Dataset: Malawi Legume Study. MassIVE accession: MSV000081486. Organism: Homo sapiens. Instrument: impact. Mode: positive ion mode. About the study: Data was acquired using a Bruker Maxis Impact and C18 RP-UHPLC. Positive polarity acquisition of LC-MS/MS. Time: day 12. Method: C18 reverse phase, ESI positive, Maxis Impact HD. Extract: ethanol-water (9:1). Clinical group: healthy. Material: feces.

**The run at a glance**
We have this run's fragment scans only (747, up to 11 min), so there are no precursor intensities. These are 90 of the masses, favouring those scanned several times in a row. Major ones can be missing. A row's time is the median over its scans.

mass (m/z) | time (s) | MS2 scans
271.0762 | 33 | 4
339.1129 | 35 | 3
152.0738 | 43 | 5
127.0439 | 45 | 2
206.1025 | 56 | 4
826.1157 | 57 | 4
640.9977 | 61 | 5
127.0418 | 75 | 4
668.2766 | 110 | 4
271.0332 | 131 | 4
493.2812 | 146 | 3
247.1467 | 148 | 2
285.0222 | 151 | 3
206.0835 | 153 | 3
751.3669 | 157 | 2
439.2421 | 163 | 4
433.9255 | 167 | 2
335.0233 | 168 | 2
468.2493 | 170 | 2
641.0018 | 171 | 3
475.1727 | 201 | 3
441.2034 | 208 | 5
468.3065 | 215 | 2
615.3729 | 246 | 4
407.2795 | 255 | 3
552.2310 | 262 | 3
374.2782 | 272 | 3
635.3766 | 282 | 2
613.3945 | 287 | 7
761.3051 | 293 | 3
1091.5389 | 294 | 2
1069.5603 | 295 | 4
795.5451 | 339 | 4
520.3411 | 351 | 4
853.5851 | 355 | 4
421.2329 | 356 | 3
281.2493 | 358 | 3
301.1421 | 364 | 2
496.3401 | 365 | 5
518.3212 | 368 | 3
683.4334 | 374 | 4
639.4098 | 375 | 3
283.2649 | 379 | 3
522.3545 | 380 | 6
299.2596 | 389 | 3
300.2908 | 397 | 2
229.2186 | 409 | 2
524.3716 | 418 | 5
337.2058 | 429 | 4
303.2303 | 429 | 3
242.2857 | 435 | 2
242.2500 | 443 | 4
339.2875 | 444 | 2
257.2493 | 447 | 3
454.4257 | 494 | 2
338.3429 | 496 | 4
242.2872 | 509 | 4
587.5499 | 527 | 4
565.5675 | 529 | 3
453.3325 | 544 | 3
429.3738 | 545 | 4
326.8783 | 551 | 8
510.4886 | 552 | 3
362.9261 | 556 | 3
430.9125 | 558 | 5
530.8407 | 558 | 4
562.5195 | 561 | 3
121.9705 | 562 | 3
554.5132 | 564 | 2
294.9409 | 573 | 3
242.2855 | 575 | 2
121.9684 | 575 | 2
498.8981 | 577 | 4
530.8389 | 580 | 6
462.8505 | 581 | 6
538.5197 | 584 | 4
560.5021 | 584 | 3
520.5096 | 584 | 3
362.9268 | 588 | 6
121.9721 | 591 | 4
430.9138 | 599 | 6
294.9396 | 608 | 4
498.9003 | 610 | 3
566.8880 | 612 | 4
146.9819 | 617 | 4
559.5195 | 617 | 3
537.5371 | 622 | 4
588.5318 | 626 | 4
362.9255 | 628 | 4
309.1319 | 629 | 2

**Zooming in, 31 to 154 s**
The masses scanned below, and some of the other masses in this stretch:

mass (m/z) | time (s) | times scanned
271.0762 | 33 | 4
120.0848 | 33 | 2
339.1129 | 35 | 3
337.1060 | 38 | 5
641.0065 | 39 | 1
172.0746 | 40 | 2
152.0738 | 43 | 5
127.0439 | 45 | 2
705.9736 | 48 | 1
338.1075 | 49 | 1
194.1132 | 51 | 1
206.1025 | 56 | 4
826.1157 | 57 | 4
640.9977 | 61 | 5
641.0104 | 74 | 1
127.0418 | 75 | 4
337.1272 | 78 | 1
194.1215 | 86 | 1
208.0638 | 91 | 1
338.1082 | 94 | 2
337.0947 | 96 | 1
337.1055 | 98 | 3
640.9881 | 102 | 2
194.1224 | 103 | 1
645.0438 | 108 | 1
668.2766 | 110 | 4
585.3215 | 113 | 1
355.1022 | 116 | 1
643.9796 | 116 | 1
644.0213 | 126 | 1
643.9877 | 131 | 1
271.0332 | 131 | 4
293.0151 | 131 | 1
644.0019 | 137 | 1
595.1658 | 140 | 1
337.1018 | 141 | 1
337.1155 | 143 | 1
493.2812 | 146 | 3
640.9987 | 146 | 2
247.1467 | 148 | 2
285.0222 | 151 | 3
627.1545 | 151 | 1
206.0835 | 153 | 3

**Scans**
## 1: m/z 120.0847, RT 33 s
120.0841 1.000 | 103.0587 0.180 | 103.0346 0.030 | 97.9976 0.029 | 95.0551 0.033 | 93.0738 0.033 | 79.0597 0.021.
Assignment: Best ion formula, uncertain: C5H14NS+.
Peak formulas, by exact mass: 103.0587 C5H11S+ (loss of NH3) | 120.0841 precursor

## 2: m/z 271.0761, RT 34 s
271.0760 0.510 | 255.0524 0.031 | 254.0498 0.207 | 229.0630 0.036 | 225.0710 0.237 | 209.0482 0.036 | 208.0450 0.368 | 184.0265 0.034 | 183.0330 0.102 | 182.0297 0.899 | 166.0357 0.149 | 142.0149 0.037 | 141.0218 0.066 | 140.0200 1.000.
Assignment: The ion is C11H15N2O4S+. This scan alone may not settle the call. Much of the strong signal is not assigned to this ion.

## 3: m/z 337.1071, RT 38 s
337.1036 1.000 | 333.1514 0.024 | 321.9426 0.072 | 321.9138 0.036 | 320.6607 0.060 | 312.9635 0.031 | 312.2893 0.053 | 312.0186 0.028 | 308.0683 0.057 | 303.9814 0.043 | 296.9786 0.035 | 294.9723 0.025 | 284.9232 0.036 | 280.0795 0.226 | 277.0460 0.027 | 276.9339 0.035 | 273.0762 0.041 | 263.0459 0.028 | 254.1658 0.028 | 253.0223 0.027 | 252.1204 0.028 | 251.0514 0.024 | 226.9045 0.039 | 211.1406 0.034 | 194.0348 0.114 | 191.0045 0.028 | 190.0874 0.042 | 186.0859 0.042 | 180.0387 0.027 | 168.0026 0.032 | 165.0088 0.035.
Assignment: Best ion formula, uncertain: C18H18NaO5+. This ion alone may not settle the call.

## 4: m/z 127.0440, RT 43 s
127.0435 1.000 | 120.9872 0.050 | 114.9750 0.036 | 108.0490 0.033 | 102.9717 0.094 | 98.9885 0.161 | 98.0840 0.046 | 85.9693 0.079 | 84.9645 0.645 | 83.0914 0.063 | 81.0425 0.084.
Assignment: Reads as inorganic or metal-containing ion.

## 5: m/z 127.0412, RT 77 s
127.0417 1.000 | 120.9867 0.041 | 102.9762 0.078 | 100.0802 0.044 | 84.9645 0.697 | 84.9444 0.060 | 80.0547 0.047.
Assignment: Reads as inorganic or metal-containing ion.

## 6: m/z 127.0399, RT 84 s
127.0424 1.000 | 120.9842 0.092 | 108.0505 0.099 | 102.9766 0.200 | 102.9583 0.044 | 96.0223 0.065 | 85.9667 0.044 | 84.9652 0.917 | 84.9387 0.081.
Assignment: Reads as inorganic or metal-containing ion.

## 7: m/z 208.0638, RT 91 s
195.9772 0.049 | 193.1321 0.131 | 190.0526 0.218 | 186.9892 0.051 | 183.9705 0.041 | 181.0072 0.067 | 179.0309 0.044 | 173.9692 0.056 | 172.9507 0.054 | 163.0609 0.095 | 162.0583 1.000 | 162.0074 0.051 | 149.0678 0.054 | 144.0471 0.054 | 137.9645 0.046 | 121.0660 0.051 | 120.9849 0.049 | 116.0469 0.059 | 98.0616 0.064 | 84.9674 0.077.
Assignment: Likely formula C7H13NO4S ([M+H]+, ion C7H14NO4S+). Class: Carboxylic acids and derivatives. This scan alone may not settle the call.
Peak formulas, by exact mass: 144.0471 C6H10NOS+ (loss of CH2O2 + H2O) | 162.0583 C6H12NO2S+ (loss of CH2O2) | 190.0526 C7H12NO3S+ (loss of H2O)

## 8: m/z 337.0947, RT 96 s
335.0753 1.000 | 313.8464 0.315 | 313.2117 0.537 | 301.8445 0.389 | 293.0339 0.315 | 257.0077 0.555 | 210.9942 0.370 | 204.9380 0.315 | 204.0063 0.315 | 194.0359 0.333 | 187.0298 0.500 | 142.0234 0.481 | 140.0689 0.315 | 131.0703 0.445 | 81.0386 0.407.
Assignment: Best ion formula, uncertain: C16H18ClN2O4+. This scan alone may not settle the call.

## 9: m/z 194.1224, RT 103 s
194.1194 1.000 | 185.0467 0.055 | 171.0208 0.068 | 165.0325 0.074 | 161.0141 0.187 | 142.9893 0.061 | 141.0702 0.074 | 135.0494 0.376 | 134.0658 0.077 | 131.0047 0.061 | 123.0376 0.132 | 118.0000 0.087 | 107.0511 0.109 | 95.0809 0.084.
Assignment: Precursor loses C3H9N to 135.0494. No confident formula. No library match.

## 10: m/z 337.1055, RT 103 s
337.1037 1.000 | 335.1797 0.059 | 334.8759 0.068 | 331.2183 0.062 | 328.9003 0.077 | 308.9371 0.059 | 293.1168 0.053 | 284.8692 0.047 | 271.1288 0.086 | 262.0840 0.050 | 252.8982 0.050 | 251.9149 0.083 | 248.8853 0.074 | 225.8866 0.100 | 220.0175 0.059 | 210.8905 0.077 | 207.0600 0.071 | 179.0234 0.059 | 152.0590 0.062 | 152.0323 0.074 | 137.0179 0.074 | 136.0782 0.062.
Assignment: Best ion formula, uncertain: C18H18NaO5+. This ion alone may not settle the call.

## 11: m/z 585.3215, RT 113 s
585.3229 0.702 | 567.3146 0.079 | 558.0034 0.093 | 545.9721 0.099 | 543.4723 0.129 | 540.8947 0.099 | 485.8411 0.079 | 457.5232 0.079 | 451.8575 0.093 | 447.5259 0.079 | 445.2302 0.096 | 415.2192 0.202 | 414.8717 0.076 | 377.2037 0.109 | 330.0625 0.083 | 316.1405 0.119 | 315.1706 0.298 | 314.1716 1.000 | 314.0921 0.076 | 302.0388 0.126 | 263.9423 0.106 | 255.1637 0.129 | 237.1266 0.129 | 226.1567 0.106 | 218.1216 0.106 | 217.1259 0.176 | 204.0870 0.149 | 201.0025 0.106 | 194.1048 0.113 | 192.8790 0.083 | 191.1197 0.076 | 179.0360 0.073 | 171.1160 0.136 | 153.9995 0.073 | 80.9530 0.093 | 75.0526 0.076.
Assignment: Likely formula C26H44N6O9 ([M+H]+, ion C26H45N6O9+). Class: Polypeptides. This scan alone may not settle the call.
Chance of each structure for C26H44N6O9 [M+H]+: 0.11 CC(N)C(=O)NC(C(=O)NC(C(=O)N1CCCC1C(=O)N1CCCC1C(=O)NC(C(=O)O)C(C)O)C(C)O)C(C)C (in silico) | 0.89 none of these
Peak formulas, by exact mass: 171.1160 C13H15+ | 194.1048 C8H12N5O+ | 201.0025 C7H5O7+ | 237.1266 C17H17O+ | 314.1716 C14H24N3O5+ | 315.1706 C18H23N2O3+ | 377.2037 C15H29N4O7+ | 415.2192 C18H31N4O7+ | 567.3146 C26H43N6O8+ (loss of H2O) | 585.3229 precursor

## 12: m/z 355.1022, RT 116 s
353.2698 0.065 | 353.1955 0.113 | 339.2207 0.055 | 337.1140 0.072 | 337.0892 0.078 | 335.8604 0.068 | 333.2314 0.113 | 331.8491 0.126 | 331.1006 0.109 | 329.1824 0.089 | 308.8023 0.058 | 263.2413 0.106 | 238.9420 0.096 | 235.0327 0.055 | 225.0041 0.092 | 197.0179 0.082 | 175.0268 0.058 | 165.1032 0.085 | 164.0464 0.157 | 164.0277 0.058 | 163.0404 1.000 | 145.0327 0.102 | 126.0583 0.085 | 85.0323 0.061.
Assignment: The ion is C16H19O9+.

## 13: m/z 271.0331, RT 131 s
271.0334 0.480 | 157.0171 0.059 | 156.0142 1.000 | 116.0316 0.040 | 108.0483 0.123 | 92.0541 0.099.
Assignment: Neutral formula C9H10N4O2S2 ([M+H]+); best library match sulfamethizole, SMILES Cc1nnc(NS(=O)(=O)c2ccc(N)cc2)s1. Class: Benzenoids > Benzene and substituted derivatives.

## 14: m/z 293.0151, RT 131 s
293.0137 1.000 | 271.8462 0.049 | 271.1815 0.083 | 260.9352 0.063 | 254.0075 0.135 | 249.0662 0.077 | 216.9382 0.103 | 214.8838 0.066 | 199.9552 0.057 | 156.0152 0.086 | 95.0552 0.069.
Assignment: Appears at about the same time as scan 13, and together they fit one molecule, C9H10N4O2S2, as [M+H]+ there and [M+Na]+ here. So this ion is probably C9H10N4NaO2S2+.

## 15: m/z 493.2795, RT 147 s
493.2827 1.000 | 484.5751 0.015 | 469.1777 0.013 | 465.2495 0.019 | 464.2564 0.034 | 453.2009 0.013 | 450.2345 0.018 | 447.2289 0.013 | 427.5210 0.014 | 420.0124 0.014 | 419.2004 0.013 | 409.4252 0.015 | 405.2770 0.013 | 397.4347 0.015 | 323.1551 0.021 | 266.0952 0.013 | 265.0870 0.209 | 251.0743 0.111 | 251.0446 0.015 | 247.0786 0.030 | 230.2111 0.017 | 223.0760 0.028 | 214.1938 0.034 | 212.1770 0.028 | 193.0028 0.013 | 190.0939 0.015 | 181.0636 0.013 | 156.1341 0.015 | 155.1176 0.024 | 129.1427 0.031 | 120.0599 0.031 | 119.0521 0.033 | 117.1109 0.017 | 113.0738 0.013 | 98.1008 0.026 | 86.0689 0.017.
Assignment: Tentatively O=C1C2c3cc(ccc3OC2c2ccc(O)cc2)C2CC(O)=NCCCN1CCCCNCCCN2 or a related isomer (C28H36N4O4, [M+H]+). This scan alone may not settle the call.
Chance of each structure for C28H36N4O4 [M+H]+: 0.34 O=C1C2c3cc(ccc3OC2c2ccc(O)cc2)C2CC(O)=NCCCN1CCCCNCCCN2 | 0.10 O=C1CC2NCCCNCCCCN(CCCN1)C(=O)C1c3c(cccc32)OC1c1ccc(O)cc1 | 0.05 O=C1CC2NCCCNCCCCN(CCCN1)C(=O)C=Cc1ccc(O)c(c1)Oc1ccc2cc1 | 0.51 none of these
Peak formulas, by exact mass: 155.1176 C8H15N2O+ | 223.0760 C15H11O2+ | 230.2111 C13H28NO2+ | 265.0870 C17H13O3+ | 266.0952 C20H12N+ | 447.2289 C27H31N2O4+ (loss of CH6N2) | 464.2564 C27H34N3O4+ (loss of CH3N) | 465.2495 C26H33N4O4+ (loss of C2H4) | 493.2827 precursor

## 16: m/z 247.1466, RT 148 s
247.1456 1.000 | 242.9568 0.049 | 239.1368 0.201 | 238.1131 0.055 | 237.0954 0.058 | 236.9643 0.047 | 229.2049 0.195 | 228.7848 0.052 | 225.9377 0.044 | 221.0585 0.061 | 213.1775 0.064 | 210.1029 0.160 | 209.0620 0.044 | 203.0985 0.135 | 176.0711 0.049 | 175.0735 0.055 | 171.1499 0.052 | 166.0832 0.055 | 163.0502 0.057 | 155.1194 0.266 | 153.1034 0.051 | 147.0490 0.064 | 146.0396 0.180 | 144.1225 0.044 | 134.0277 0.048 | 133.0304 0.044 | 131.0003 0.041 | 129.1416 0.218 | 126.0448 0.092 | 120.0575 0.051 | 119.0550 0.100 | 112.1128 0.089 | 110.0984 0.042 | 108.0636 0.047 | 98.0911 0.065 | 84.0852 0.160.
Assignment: No confident formula. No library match.

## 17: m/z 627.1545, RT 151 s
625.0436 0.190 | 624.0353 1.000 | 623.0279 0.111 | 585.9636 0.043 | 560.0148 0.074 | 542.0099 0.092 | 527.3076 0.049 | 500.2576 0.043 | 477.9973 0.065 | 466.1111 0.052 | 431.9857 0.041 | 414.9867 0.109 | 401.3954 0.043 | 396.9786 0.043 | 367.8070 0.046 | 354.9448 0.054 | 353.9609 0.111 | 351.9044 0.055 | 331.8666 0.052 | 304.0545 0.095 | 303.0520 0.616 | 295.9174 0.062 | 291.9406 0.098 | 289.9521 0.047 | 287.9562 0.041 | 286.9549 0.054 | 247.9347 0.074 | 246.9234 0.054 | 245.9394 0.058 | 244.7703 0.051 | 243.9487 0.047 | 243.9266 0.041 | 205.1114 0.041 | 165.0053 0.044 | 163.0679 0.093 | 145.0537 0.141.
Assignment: The ion is C27H31O17+. This scan alone may not settle the call. Much of the strong signal is not assigned to this ion.

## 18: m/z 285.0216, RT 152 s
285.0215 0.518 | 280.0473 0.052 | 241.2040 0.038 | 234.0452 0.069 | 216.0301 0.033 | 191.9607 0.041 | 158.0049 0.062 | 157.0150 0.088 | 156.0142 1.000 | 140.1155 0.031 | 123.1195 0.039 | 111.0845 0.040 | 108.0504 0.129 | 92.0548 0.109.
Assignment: The ion is C10H10ClN4O2S+. This scan alone may not settle the call. Much of the strong signal is not assigned to this ion.

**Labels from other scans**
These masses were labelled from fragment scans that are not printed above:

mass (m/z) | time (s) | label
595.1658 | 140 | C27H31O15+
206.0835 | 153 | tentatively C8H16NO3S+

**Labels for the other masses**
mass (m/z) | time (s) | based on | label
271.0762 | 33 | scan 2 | probably C11H15N2O4S+ (the spectrum may be mixed)
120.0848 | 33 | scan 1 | tentatively C5H14NS+
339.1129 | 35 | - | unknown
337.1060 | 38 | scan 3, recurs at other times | tentatively C18H18NaO5+ (perhaps background, or a peak's tail)
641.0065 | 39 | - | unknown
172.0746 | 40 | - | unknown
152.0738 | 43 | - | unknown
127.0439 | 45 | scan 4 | probably an inorganic or metal-containing ion
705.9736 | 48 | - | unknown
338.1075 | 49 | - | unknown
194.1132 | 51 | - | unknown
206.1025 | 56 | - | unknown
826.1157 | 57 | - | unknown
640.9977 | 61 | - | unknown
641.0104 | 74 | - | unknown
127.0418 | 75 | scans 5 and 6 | probably an inorganic or metal-containing ion
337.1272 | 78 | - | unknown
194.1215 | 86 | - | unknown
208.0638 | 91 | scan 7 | probably C7H13NO4S [M+H]+
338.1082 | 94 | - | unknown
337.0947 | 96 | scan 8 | tentatively C16H18ClN2O4+
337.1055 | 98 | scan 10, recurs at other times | tentatively C18H18NaO5+ (perhaps background, or a peak's tail)
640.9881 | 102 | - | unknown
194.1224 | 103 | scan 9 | unknown
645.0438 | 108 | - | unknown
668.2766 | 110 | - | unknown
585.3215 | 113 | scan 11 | probably C26H44N6O9 [M+H]+
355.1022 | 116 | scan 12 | probably C16H19O9+
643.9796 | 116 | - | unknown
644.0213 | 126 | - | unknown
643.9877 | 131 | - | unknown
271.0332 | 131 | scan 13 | putatively sulfamethizole, C9H10N4O2S2 [M+H]+, often an added standard
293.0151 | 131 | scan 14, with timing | probably [M+Na]+ of the molecule that gives 271.0332 (putatively sulfamethizole), often an added standard
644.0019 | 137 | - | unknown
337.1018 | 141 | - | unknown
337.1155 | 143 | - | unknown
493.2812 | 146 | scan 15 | tentatively O=C1C2c3cc(ccc3OC2c2ccc(O)cc2)C2CC(O)=NCCCN1CCCCNCCCN2 or an isomer, C28H36N4O4 [M+H]+
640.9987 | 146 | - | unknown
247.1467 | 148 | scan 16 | unknown
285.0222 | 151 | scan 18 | probably C10H10ClN4O2S+ (the spectrum may be mixed)
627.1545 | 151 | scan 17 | probably C27H31O17+ (the spectrum may be mixed)

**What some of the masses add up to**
- At 131 s, 2 masses probably come from one molecule, putatively sulfamethizole (C9H10N4O2S2), often an added standard: 271.0332 [M+H]+ and 293.0151 [M+Na]+.